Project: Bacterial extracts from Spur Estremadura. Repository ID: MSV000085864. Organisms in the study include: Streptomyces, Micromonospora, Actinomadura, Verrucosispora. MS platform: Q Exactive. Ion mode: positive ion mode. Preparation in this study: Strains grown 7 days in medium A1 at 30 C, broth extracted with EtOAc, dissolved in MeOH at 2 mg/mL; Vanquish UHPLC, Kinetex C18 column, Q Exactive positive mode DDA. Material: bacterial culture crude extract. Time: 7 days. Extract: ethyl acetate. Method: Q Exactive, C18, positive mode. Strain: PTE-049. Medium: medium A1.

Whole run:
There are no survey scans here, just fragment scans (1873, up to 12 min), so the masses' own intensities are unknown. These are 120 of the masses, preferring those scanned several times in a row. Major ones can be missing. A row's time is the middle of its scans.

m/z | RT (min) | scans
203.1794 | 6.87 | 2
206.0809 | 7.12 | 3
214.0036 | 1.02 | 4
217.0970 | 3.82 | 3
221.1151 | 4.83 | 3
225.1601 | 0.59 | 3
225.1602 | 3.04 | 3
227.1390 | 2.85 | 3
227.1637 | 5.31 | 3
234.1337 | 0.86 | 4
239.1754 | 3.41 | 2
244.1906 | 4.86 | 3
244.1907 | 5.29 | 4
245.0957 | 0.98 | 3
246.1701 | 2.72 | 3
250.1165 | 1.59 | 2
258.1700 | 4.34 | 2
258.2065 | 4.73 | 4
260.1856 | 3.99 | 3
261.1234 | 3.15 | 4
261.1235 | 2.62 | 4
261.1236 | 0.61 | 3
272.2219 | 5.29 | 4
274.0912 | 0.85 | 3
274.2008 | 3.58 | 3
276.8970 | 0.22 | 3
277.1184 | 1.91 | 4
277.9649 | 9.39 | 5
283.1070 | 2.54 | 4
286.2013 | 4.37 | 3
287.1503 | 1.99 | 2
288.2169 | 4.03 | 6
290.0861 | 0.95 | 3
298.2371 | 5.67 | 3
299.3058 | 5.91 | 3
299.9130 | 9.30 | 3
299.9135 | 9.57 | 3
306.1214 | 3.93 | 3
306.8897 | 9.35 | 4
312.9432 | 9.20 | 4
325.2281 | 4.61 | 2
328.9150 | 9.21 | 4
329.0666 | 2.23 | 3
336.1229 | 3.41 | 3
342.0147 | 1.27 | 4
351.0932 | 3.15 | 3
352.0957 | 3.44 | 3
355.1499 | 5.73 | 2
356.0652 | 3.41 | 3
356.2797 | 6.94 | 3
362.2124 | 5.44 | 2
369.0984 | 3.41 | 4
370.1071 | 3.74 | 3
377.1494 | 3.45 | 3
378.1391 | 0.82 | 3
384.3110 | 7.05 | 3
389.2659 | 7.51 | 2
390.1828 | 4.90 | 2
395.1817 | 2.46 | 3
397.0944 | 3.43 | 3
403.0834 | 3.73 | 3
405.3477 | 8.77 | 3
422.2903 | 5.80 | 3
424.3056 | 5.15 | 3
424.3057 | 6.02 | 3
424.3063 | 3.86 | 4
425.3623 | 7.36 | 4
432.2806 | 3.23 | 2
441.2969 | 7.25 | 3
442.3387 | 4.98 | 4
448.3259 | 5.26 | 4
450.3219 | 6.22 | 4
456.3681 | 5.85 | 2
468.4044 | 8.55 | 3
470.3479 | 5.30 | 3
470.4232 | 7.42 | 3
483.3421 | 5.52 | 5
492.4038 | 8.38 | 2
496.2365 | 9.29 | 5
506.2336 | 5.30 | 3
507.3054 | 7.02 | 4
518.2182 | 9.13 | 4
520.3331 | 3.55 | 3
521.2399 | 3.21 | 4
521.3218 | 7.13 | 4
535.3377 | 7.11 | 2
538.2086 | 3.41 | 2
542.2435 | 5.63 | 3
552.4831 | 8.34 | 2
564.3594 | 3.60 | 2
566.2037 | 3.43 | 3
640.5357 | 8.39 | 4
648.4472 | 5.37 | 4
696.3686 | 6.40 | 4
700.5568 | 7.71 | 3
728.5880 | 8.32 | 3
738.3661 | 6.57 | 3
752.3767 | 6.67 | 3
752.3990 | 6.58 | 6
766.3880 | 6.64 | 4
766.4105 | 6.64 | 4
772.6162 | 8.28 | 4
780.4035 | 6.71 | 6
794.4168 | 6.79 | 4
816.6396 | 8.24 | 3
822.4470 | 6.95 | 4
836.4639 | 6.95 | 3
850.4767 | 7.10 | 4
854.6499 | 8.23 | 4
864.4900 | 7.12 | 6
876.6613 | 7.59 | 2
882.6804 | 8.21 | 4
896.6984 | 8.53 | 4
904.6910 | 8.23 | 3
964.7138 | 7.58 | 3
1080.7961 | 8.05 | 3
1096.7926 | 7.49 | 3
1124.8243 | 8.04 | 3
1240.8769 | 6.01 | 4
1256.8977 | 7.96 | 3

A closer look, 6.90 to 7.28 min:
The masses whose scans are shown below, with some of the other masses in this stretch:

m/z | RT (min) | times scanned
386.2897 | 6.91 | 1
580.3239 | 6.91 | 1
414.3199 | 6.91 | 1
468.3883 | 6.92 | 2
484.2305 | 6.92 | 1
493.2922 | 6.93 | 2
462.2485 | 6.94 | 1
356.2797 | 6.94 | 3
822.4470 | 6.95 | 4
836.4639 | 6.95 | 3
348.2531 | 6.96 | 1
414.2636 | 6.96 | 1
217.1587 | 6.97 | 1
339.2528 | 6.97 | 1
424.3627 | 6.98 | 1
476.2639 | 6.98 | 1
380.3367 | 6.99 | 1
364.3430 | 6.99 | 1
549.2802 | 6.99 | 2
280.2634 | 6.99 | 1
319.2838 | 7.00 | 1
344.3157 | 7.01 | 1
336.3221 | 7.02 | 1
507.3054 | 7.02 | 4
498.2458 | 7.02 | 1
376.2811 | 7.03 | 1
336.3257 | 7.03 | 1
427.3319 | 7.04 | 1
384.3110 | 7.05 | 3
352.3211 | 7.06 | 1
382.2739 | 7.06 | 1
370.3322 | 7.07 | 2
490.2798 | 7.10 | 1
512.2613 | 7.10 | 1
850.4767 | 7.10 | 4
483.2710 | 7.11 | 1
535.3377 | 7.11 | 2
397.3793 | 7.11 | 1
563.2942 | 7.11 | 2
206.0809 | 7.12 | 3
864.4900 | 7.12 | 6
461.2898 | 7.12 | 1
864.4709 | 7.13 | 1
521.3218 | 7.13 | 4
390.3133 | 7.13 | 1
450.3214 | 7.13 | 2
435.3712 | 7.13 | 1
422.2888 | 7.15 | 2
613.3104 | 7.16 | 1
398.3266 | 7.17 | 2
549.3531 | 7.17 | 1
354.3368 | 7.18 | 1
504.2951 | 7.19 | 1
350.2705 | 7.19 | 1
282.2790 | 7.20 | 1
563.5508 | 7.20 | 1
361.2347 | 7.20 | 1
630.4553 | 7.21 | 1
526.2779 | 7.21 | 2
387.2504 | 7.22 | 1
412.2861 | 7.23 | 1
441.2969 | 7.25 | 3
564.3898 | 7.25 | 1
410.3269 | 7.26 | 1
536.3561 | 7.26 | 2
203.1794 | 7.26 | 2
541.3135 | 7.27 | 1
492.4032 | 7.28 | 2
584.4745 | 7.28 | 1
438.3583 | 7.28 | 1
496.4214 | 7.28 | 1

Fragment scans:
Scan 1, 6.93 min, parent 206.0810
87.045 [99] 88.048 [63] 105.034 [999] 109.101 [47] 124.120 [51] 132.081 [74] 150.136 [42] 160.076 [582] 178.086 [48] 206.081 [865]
C11H12NO3+; most likely C11H11NO3 as [M+H]+. No structure assigned. Confidence 0.80.
Peak formulas, by exact mass:
  m/z 87.045 C4H7O2+
  m/z 105.034 C7H5O+
  m/z 132.081 C9H10N+ (loss of C2H2O3)
  m/z 160.076 C10H10NO+ (loss of CH2O2)
  m/z 178.086 C10H12NO2+ (loss of CO)
  m/z 206.081 precursor

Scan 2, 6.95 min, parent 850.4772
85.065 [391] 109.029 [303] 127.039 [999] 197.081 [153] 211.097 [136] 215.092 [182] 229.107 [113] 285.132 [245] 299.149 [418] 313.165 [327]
C41H72NO17+; most likely C41H68O17 as [M+NH4]+. No structure assigned. Confidence 0.91. Likely class: Saccharolipids.
Peak formulas, by exact mass:
  m/z 85.065 C5H9O+
  m/z 109.029 C6H5O2+
  m/z 127.039 C6H7O3+
  m/z 197.081 C10H13O4+
  m/z 211.097 C11H15O4+
  m/z 215.092 C10H15O5+
  m/z 229.107 C11H17O5+
  m/z 285.132 C14H21O6+
  m/z 299.149 C15H23O6+
  m/z 313.165 C16H25O6+

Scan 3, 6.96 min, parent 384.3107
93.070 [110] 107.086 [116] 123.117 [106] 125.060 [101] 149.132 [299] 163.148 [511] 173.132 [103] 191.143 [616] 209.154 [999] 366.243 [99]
C22H42NO4+; most likely C22H38O4 as [M+NH4]+. No structure assigned. Confidence 0.91.
Peak formulas, by exact mass:
  m/z 93.070 C7H9+
  m/z 107.086 C8H11+
  m/z 123.117 C9H15+
  m/z 125.060 C7H9O2+
  m/z 149.132 C11H17+
  m/z 163.148 C12H19+
  m/z 173.132 C13H17+
  m/z 191.143 C13H19O+
  m/z 209.154 C13H21O2+

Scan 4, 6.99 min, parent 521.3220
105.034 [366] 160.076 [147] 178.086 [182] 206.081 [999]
Composition C28H45N2O7+; not identified further. Confidence 0.99.
Peak formulas, by exact mass:
  m/z 105.034 C7H5O+
  m/z 160.076 C10H10NO+
  m/z 178.086 C10H12NO2+
  m/z 206.081 C11H12NO3+

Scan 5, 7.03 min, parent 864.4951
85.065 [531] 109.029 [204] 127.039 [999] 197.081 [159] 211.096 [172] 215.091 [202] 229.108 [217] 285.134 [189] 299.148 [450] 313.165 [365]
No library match. No formula scored well. Fragments with one fitting formula: 127.039 C6H7O3+, 109.029 C6H5O2+, 85.065 C5H9O+.

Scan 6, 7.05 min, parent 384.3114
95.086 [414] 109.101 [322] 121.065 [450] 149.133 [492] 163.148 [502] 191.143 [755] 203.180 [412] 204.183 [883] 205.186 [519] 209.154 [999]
Composition C22H42NO4+; not identified further. This scan alone may not settle the call. Confidence 0.95.
Peak formulas, by exact mass:
  m/z 95.086 C7H11+
  m/z 109.101 C8H13+
  m/z 121.065 C8H9O+
  m/z 149.133 C11H17+
  m/z 163.148 C12H19+
  m/z 191.143 C13H19O+
  m/z 203.180 C15H23+
  m/z 209.154 C13H21O2+

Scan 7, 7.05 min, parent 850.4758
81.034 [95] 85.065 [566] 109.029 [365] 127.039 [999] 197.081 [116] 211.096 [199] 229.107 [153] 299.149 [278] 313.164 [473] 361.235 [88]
C41H72NO17+; most likely C41H68O17 as [M+NH4]+. No structure assigned. Confidence 0.92. Likely class: Saccharolipids.
Peak formulas, by exact mass:
  m/z 81.034 C5H5O+
  m/z 85.065 C5H9O+
  m/z 109.029 C6H5O2+
  m/z 127.039 C6H7O3+
  m/z 197.081 C10H13O4+
  m/z 211.096 C11H15O4+
  m/z 229.107 C11H17O5+
  m/z 299.149 C15H23O6+
  m/z 313.164 C16H25O6+

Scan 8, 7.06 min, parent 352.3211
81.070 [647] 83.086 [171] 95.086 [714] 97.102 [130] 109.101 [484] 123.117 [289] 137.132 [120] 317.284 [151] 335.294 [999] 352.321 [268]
Composition C22H42NO2+; not identified further. Confidence 1.00.
Peak formulas, by exact mass:
  m/z 81.070 C6H9+
  m/z 83.086 C6H11+
  m/z 95.086 C7H11+
  m/z 97.102 C7H13+
  m/z 109.101 C8H13+
  m/z 123.117 C9H15+
  m/z 137.132 C10H17+
  m/z 317.284 C22H37O+ (loss of H2O + NH3)
  m/z 335.294 C22H39O2+ (loss of NH3)
  m/z 352.321 precursor

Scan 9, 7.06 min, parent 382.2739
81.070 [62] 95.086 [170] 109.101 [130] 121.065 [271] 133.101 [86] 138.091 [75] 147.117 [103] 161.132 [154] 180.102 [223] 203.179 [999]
Composition C25H36NO2+; not identified further. Confidence 0.96. Likely class: Prenol lipids.
Peak formulas, by exact mass:
  m/z 81.070 C6H9+
  m/z 95.086 C7H11+
  m/z 109.101 C8H13+
  m/z 121.065 C8H9O+
  m/z 133.101 C10H13+
  m/z 138.091 C8H12NO+
  m/z 147.117 C11H15+
  m/z 161.132 C12H17+
  m/z 180.102 C10H14NO2+
  m/z 203.179 C15H23+

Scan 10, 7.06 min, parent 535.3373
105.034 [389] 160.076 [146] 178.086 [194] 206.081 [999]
Composition C29H47N2O7+; not identified further. Confidence 0.97.
Peak formulas, by exact mass:
  m/z 105.034 C7H5O+
  m/z 160.076 C10H10NO+
  m/z 178.086 C10H12NO2+
  m/z 206.081 C11H12NO3+

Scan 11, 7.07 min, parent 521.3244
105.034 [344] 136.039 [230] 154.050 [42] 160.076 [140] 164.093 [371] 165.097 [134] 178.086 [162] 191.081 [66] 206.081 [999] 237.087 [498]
Best ion formula, uncertain: C28H45N2O7+. This scan alone may not settle the call. Confidence 0.83.
Peak formulas, by exact mass:
  m/z 105.034 C7H5O+
  m/z 136.039 C7H6NO2+
  m/z 154.050 C7H8NO3+
  m/z 160.076 C10H10NO+
  m/z 178.086 C10H12NO2+
  m/z 191.081 C10H11N2O2+
  m/z 206.081 C11H12NO3+
  m/z 237.087 C11H13N2O4+

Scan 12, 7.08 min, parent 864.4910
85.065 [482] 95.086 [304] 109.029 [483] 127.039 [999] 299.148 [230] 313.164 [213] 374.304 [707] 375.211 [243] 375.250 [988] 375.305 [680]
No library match. No formula scored well. Fragments with one fitting formula: 127.039 C6H7O3+, 109.029 C6H5O2+, 95.086 C7H11+, 85.065 C5H9O+.

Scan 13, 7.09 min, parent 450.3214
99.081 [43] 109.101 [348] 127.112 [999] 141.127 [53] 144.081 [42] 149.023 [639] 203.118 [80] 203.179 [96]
Best ion formula, uncertain: C26H44NO5+. Confidence 0.82. Likely class: Benzene and substituted derivatives.
Peak formulas, by exact mass:
  m/z 99.081 C6H11O+
  m/z 109.101 C8H13+
  m/z 127.112 C8H15O+
  m/z 141.127 C9H17O+
  m/z 149.023 C8H5O3+
  m/z 203.179 C15H23+

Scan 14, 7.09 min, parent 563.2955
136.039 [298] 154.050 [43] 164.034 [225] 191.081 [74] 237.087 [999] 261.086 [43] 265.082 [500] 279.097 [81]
Tentatively CCCCCCCC1C(=O)OC(C)C(NC(=O)c2cccc(NC=O)c2O)C(=O)OC(C)C1OC(=O)CC(C)C or a related isomer (C29H42N2O9, [M+H]+). Confidence 0.53. Likely class: Benzene and substituted derivatives.
Peak formulas, by exact mass:
  m/z 136.039 C7H6NO2+
  m/z 154.050 C7H8NO3+
  m/z 164.034 C8H6NO3+
  m/z 191.081 C10H11N2O2+
  m/z 237.087 C11H13N2O4+
  m/z 261.086 C13H13N2O4+
  m/z 265.082 C12H13N2O5+
  m/z 279.097 C13H15N2O5+
Candidates for C29H42N2O9 [M+H]+, with the chance of each:
  0.19 CCCCCCCC1C(=O)OC(C)C(NC(=O)c2cccc(NC=O)c2O)C(=O)OC(C)C1OC(=O)CC(C)C
  0.81 other

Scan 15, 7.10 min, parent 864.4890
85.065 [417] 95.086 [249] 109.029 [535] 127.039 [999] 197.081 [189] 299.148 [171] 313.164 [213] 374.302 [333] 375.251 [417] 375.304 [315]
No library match. No formula scored well. Fragments with one fitting formula: 127.039 C6H7O3+, 109.029 C6H5O2+, 95.086 C7H11+, 85.065 C5H9O+.

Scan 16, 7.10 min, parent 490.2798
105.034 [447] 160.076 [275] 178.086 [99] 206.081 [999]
Composition C27H40NO7+; not identified further. Confidence 0.96. Likely class: Carboxylic acids and derivatives.
Peak formulas, by exact mass:
  m/z 105.034 C7H5O+
  m/z 160.076 C10H10NO+
  m/z 178.086 C10H12NO2+
  m/z 206.081 C11H12NO3+
Candidates for C27H39NO7 [M+H]+, with the chance of each:
  0.27 Neoantimycin A, CCCCCCC1C(=O)OC(C)C(NC(=O)c2ccccc2)C(=O)OC(C)C1OC(=O)C(C)CC
  0.16 CCCCCCC1C(=O)OC(C)C(NC(=O)c2ccccc2)C(=O)OCC(C)C1OC(=O)C(C)C
  0.57 other

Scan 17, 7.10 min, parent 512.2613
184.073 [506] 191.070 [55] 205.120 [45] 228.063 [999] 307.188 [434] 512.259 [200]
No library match. Ranked ion formulas (unconfirmed): C27H39NNaO7+, score 0.48.

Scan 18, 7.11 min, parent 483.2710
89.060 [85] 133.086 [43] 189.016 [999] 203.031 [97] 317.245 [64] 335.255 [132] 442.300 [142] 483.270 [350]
C27H40NaO6+; most likely C27H40O6 as [M+Na]+. No structure assigned. Confidence 0.86.
Peak formulas, by exact mass:
  m/z 189.016 C8H6NaO4+
  m/z 203.031 C9H8NaO4+
  m/z 317.245 C19H34NaO2+
  m/z 335.255 C19H36NaO3+
  m/z 483.270 precursor

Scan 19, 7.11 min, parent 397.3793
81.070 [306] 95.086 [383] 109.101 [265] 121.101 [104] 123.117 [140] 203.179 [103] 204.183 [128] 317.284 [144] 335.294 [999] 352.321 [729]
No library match. Ranked ion formulas (unconfirmed): C24H49N2O2+, score 0.28. Losses from the precursor: C2H7N to 352.321. Fragments with one fitting formula: 123.117 C9H15+, 121.101 C9H13+, 109.101 C8H13+, 95.086 C7H11+, 81.070 C6H9+.

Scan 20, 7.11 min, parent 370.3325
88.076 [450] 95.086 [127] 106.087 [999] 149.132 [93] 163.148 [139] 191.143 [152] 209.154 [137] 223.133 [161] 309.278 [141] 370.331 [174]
Probably FA 18:1 amide of diethanolamine, C22H43NO3, as [M+H]+. This scan alone may not settle the call. Confidence 0.75.
Peak formulas, by exact mass:
  m/z 88.076 C4H10NO+
  m/z 95.086 C7H11+
  m/z 106.087 C4H12NO2+
  m/z 149.132 C11H17+
  m/z 163.148 C12H19+
  m/z 191.143 C13H19O+
  m/z 309.278 C20H37O2+ (loss of C2H7NO)
  m/z 370.331 precursor

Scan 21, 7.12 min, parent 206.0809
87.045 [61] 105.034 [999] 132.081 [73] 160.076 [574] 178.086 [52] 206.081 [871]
Composition C11H12NO3+; not identified further. Confidence 0.91.
Peak formulas, by exact mass:
  m/z 87.045 C4H7O2+
  m/z 105.034 C7H5O+
  m/z 132.081 C9H10N+ (loss of C2H2O3)
  m/z 160.076 C10H10NO+ (loss of CH2O2)
  m/z 178.086 C10H12NO2+ (loss of CO)
  m/z 206.081 precursor

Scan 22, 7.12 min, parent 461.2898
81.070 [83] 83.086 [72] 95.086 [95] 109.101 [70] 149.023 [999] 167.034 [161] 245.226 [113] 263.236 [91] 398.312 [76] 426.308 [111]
Comes out with scan 18, and together they fit one molecule, C27H40O6, as [M+Na]+ there and [M+H]+ here. Tentatively 2-[(Z)-12-acetyloxyoctadec-9-enoyl]oxybenzoic acid, CCCCCCC(CC=CCCCCCCCC(=O)Oc1ccccc1C(=O)O)OC(C)=O or a related isomer (C27H40O6, [M+H]+). Confidence 0.50.
Peak formulas, by exact mass:
  m/z 81.070 C6H9+
  m/z 83.086 C6H11+
  m/z 95.086 C7H11+
  m/z 109.101 C8H13+
  m/z 149.023 C8H5O3+
  m/z 167.034 C8H7O4+
  m/z 245.226 C18H29+
  m/z 263.236 C18H31O+

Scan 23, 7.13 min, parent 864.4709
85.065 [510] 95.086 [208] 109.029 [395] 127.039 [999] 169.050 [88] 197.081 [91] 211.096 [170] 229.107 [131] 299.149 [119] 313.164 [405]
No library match. No formula scored well. Fragments with one fitting formula: 127.039 C6H7O3+, 109.029 C6H5O2+, 95.086 C7H11+, 85.065 C5H9O+.

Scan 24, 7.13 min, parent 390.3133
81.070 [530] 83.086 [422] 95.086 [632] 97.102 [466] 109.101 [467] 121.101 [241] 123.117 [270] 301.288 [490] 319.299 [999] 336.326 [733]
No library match. No formula scored well. Fragments with one fitting formula: 123.117 C9H15+, 121.101 C9H13+, 109.101 C8H13+, 97.102 C7H13+, 95.086 C7H11+, 83.086 C6H11+, 81.070 C6H9+.

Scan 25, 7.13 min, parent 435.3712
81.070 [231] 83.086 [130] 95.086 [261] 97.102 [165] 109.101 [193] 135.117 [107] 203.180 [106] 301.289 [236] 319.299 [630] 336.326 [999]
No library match. No formula scored well. Fragments with one fitting formula: 135.117 C10H15+, 109.101 C8H13+, 97.102 C7H13+, 95.086 C7H11+, 83.086 C6H11+, 81.070 C6H9+.

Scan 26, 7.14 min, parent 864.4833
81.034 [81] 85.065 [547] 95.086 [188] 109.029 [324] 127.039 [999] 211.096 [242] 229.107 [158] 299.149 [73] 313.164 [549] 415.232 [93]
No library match. No formula scored well. Fragments with one fitting formula: 127.039 C6H7O3+, 109.029 C6H5O2+, 95.086 C7H11+, 85.065 C5H9O+, 81.034 C5H5O+.

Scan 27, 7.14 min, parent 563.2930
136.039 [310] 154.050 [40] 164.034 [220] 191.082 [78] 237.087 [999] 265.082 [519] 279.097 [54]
Tentatively CCCCCCCC1C(=O)OC(C)C(NC(=O)c2cccc(NC=O)c2O)C(=O)OC(C)C1OC(=O)CC(C)C or a related isomer (C29H42N2O9, [M+H]+). Confidence 0.53. Likely class: Benzene and substituted derivatives.
Peak formulas, by exact mass:
  m/z 136.039 C7H6NO2+
  m/z 154.050 C7H8NO3+
  m/z 164.034 C8H6NO3+
  m/z 191.082 C10H11N2O2+
  m/z 237.087 C11H13N2O4+
  m/z 265.082 C12H13N2O5+
  m/z 279.097 C13H15N2O5+
Candidates for C29H42N2O9 [M+H]+, with the chance of each:
  0.19 CCCCCCCC1C(=O)OC(C)C(NC(=O)c2cccc(NC=O)c2O)C(=O)OC(C)C1OC(=O)CC(C)C
  0.81 other

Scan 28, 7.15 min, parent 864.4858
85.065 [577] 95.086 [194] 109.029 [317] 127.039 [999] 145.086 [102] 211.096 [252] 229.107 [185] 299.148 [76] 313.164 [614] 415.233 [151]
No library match. No formula scored well. Fragments with one fitting formula: 127.039 C6H7O3+, 109.029 C6H5O2+, 95.086 C7H11+, 85.065 C5H9O+.

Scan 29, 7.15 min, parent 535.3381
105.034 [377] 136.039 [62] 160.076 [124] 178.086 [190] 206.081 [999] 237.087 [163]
Composition C29H47N2O7+; not identified further. Confidence 0.97.
Peak formulas, by exact mass:
  m/z 105.034 C7H5O+
  m/z 136.039 C7H6NO2+
  m/z 160.076 C10H10NO+
  m/z 178.086 C10H12NO2+
  m/z 206.081 C11H12NO3+
  m/z 237.087 C11H13N2O4+

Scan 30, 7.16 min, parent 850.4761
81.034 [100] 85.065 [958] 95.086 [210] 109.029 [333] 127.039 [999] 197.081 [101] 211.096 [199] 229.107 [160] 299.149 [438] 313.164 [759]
C41H72NO17+; most likely C41H68O17 as [M+NH4]+. No structure assigned. Confidence 0.92. Likely class: Saccharolipids.
Peak formulas, by exact mass:
  m/z 81.034 C5H5O+
  m/z 85.065 C5H9O+
  m/z 95.086 C7H11+
  m/z 109.029 C6H5O2+
  m/z 127.039 C6H7O3+
  m/z 197.081 C10H13O4+
  m/z 211.096 C11H15O4+
  m/z 229.107 C11H17O5+
  m/z 299.149 C15H23O6+
  m/z 313.164 C16H25O6+

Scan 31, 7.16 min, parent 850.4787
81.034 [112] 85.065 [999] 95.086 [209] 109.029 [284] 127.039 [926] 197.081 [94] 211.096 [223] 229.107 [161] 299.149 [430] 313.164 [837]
C41H72NO17+; most likely C41H68O17 as [M+NH4]+. No structure assigned. Confidence 0.92. Likely class: Saccharolipids.
Peak formulas, by exact mass:
  m/z 81.034 C5H5O+
  m/z 85.065 C5H9O+
  m/z 95.086 C7H11+
  m/z 109.029 C6H5O2+
  m/z 127.039 C6H7O3+
  m/z 197.081 C10H13O4+
  m/z 211.096 C11H15O4+
  m/z 229.107 C11H17O5+
  m/z 299.149 C15H23O6+
  m/z 313.164 C16H25O6+

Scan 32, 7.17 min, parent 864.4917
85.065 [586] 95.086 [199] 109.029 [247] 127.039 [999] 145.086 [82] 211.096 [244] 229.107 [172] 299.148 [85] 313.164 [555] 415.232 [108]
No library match. No formula scored well. Fragments with one fitting formula: 145.086 C7H13O3+, 127.039 C6H7O3+, 109.029 C6H5O2+, 95.086 C7H11+, 85.065 C5H9O+.

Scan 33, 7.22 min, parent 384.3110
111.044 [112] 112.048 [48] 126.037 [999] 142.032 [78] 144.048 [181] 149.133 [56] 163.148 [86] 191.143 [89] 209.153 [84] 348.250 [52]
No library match. No formula scored well. Fragments with one fitting formula: 163.148 C12H19+, 149.133 C11H17+, 111.044 C6H7O2+.

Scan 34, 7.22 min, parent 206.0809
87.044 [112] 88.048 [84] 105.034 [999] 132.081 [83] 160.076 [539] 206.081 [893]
Composition C11H12NO3+; not identified further. Confidence 0.91.
Peak formulas, by exact mass:
  m/z 87.044 C4H7O2+
  m/z 105.034 C7H5O+
  m/z 132.081 C9H10N+ (loss of C2H2O3)
  m/z 160.076 C10H10NO+ (loss of CH2O2)
  m/z 206.081 precursor

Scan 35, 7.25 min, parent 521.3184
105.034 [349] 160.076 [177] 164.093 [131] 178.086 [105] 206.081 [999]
Composition C28H45N2O7+; not identified further. Confidence 0.99.
Peak formulas, by exact mass:
  m/z 105.034 C7H5O+
  m/z 160.076 C10H10NO+
  m/z 178.086 C10H12NO2+
  m/z 206.081 C11H12NO3+

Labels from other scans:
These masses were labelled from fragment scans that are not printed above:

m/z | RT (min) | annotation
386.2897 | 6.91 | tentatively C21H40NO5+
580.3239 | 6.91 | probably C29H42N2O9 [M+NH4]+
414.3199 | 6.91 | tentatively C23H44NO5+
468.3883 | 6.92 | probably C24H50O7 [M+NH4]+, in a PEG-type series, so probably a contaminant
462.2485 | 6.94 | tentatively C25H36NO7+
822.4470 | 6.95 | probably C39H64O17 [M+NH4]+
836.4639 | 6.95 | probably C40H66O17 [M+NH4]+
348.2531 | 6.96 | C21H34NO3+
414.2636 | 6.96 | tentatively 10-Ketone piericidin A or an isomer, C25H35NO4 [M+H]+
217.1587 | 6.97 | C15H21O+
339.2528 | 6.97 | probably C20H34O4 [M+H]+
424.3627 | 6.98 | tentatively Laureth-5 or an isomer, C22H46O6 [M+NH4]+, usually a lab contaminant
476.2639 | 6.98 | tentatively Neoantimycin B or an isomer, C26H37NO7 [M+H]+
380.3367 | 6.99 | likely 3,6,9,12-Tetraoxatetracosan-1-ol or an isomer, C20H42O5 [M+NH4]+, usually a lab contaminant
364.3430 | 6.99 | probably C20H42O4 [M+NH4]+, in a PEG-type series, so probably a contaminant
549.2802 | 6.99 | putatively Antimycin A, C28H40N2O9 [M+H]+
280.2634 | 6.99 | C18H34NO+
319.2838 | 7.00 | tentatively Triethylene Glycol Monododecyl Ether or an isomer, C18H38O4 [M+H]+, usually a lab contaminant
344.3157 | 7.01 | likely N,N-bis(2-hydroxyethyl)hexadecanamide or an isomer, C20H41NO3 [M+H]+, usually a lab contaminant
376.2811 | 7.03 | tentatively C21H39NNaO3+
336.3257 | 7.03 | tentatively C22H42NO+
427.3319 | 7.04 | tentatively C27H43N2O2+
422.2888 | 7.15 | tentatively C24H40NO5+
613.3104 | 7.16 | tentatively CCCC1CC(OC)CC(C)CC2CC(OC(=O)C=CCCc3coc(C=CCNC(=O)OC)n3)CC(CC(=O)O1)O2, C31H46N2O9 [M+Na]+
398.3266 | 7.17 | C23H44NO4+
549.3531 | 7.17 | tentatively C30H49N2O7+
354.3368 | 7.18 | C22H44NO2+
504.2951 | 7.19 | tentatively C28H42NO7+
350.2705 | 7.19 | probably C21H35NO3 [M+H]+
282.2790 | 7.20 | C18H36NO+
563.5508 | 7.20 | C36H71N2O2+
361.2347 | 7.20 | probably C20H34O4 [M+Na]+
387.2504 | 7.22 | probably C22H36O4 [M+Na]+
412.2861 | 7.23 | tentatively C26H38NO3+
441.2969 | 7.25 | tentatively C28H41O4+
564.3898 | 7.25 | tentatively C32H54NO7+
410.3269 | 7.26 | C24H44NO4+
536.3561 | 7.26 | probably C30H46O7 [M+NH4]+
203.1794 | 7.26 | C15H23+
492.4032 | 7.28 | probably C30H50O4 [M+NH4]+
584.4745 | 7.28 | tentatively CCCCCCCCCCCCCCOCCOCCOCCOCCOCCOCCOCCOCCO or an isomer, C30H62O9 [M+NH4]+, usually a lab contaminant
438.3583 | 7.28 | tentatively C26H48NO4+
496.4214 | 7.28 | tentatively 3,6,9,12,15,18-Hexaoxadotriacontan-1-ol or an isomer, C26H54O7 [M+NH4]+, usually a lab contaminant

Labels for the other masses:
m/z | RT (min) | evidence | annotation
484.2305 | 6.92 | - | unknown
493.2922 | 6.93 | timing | probably [M+NH4]+ of the molecule that gives 476.2639 (tentatively Neoantimycin B or an isomer)
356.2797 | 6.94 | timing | probably [M+NH4]+ of the molecule that gives 339.2528 (C20H34O4)
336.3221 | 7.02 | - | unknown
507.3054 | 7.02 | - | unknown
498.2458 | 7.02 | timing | probably [M+Na]+ of the molecule that gives 476.2639 (tentatively Neoantimycin B or an isomer)
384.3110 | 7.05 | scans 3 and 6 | probably C22H38O4 [M+NH4]+
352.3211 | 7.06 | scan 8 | C22H42NO2+
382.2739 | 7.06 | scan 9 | C25H36NO2+
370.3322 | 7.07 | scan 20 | likely FA 18:1 amide of diethanolamine, C22H43NO3 [M+H]+, usually a lab contaminant
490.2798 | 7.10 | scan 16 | C27H40NO7+
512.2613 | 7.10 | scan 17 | unknown
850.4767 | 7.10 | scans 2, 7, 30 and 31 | probably C41H68O17 [M+NH4]+
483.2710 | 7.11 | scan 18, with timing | probably [M+Na]+ of the molecule that gives 461.2898 (C27H40O6)
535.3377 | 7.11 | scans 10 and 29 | C29H47N2O7+
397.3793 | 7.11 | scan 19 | unknown
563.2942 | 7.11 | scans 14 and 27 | tentatively CCCCCCCC1C(=O)OC(C)C(NC(=O)c2cccc(NC=O)c2O)C(=O)OC(C)C1OC(=O)CC(C)C or an isomer, C29H42N2O9 [M+H]+
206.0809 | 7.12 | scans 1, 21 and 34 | probably C11H11NO3 [M+H]+
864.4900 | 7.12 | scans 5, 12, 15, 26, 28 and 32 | unknown
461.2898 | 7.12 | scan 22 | tentatively 2-[(Z)-12-acetyloxyoctadec-9-enoyl]oxybenzoic acid or an isomer, C27H40O6 [M+H]+
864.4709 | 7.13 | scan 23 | unknown
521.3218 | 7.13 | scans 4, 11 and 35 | C28H45N2O7+
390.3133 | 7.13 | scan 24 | unknown
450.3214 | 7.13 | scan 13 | tentatively C26H44NO5+
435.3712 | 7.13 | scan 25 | unknown
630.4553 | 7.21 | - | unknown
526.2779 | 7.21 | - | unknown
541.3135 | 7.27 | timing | probably [M+Na]+ of the molecule that gives 536.3561 (C30H46O7)

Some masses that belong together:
- At 6.97 min, 2 masses probably come from one molecule, C20H34O4: 339.2528 [M+H]+ and 356.2797 [M+NH4]+.
- At 6.98 min, 3 masses probably come from one molecule, tentatively Neoantimycin B or an isomer (C26H37NO7): 476.2639 [M+H]+, 498.2458 [M+Na]+ and 493.2922 [M+NH4]+.
- At 7.12 min, 2 masses probably come from one molecule, tentatively 2-[(Z)-12-acetyloxyoctadec-9-enoyl]oxybenzoic acid or an isomer (C27H40O6): 461.2898 [M+H]+ and 483.2710 [M+Na]+.
- At 7.26 min, 2 masses probably come from one molecule, C30H46O7: 536.3561 [M+NH4]+ and 541.3135 [M+Na]+.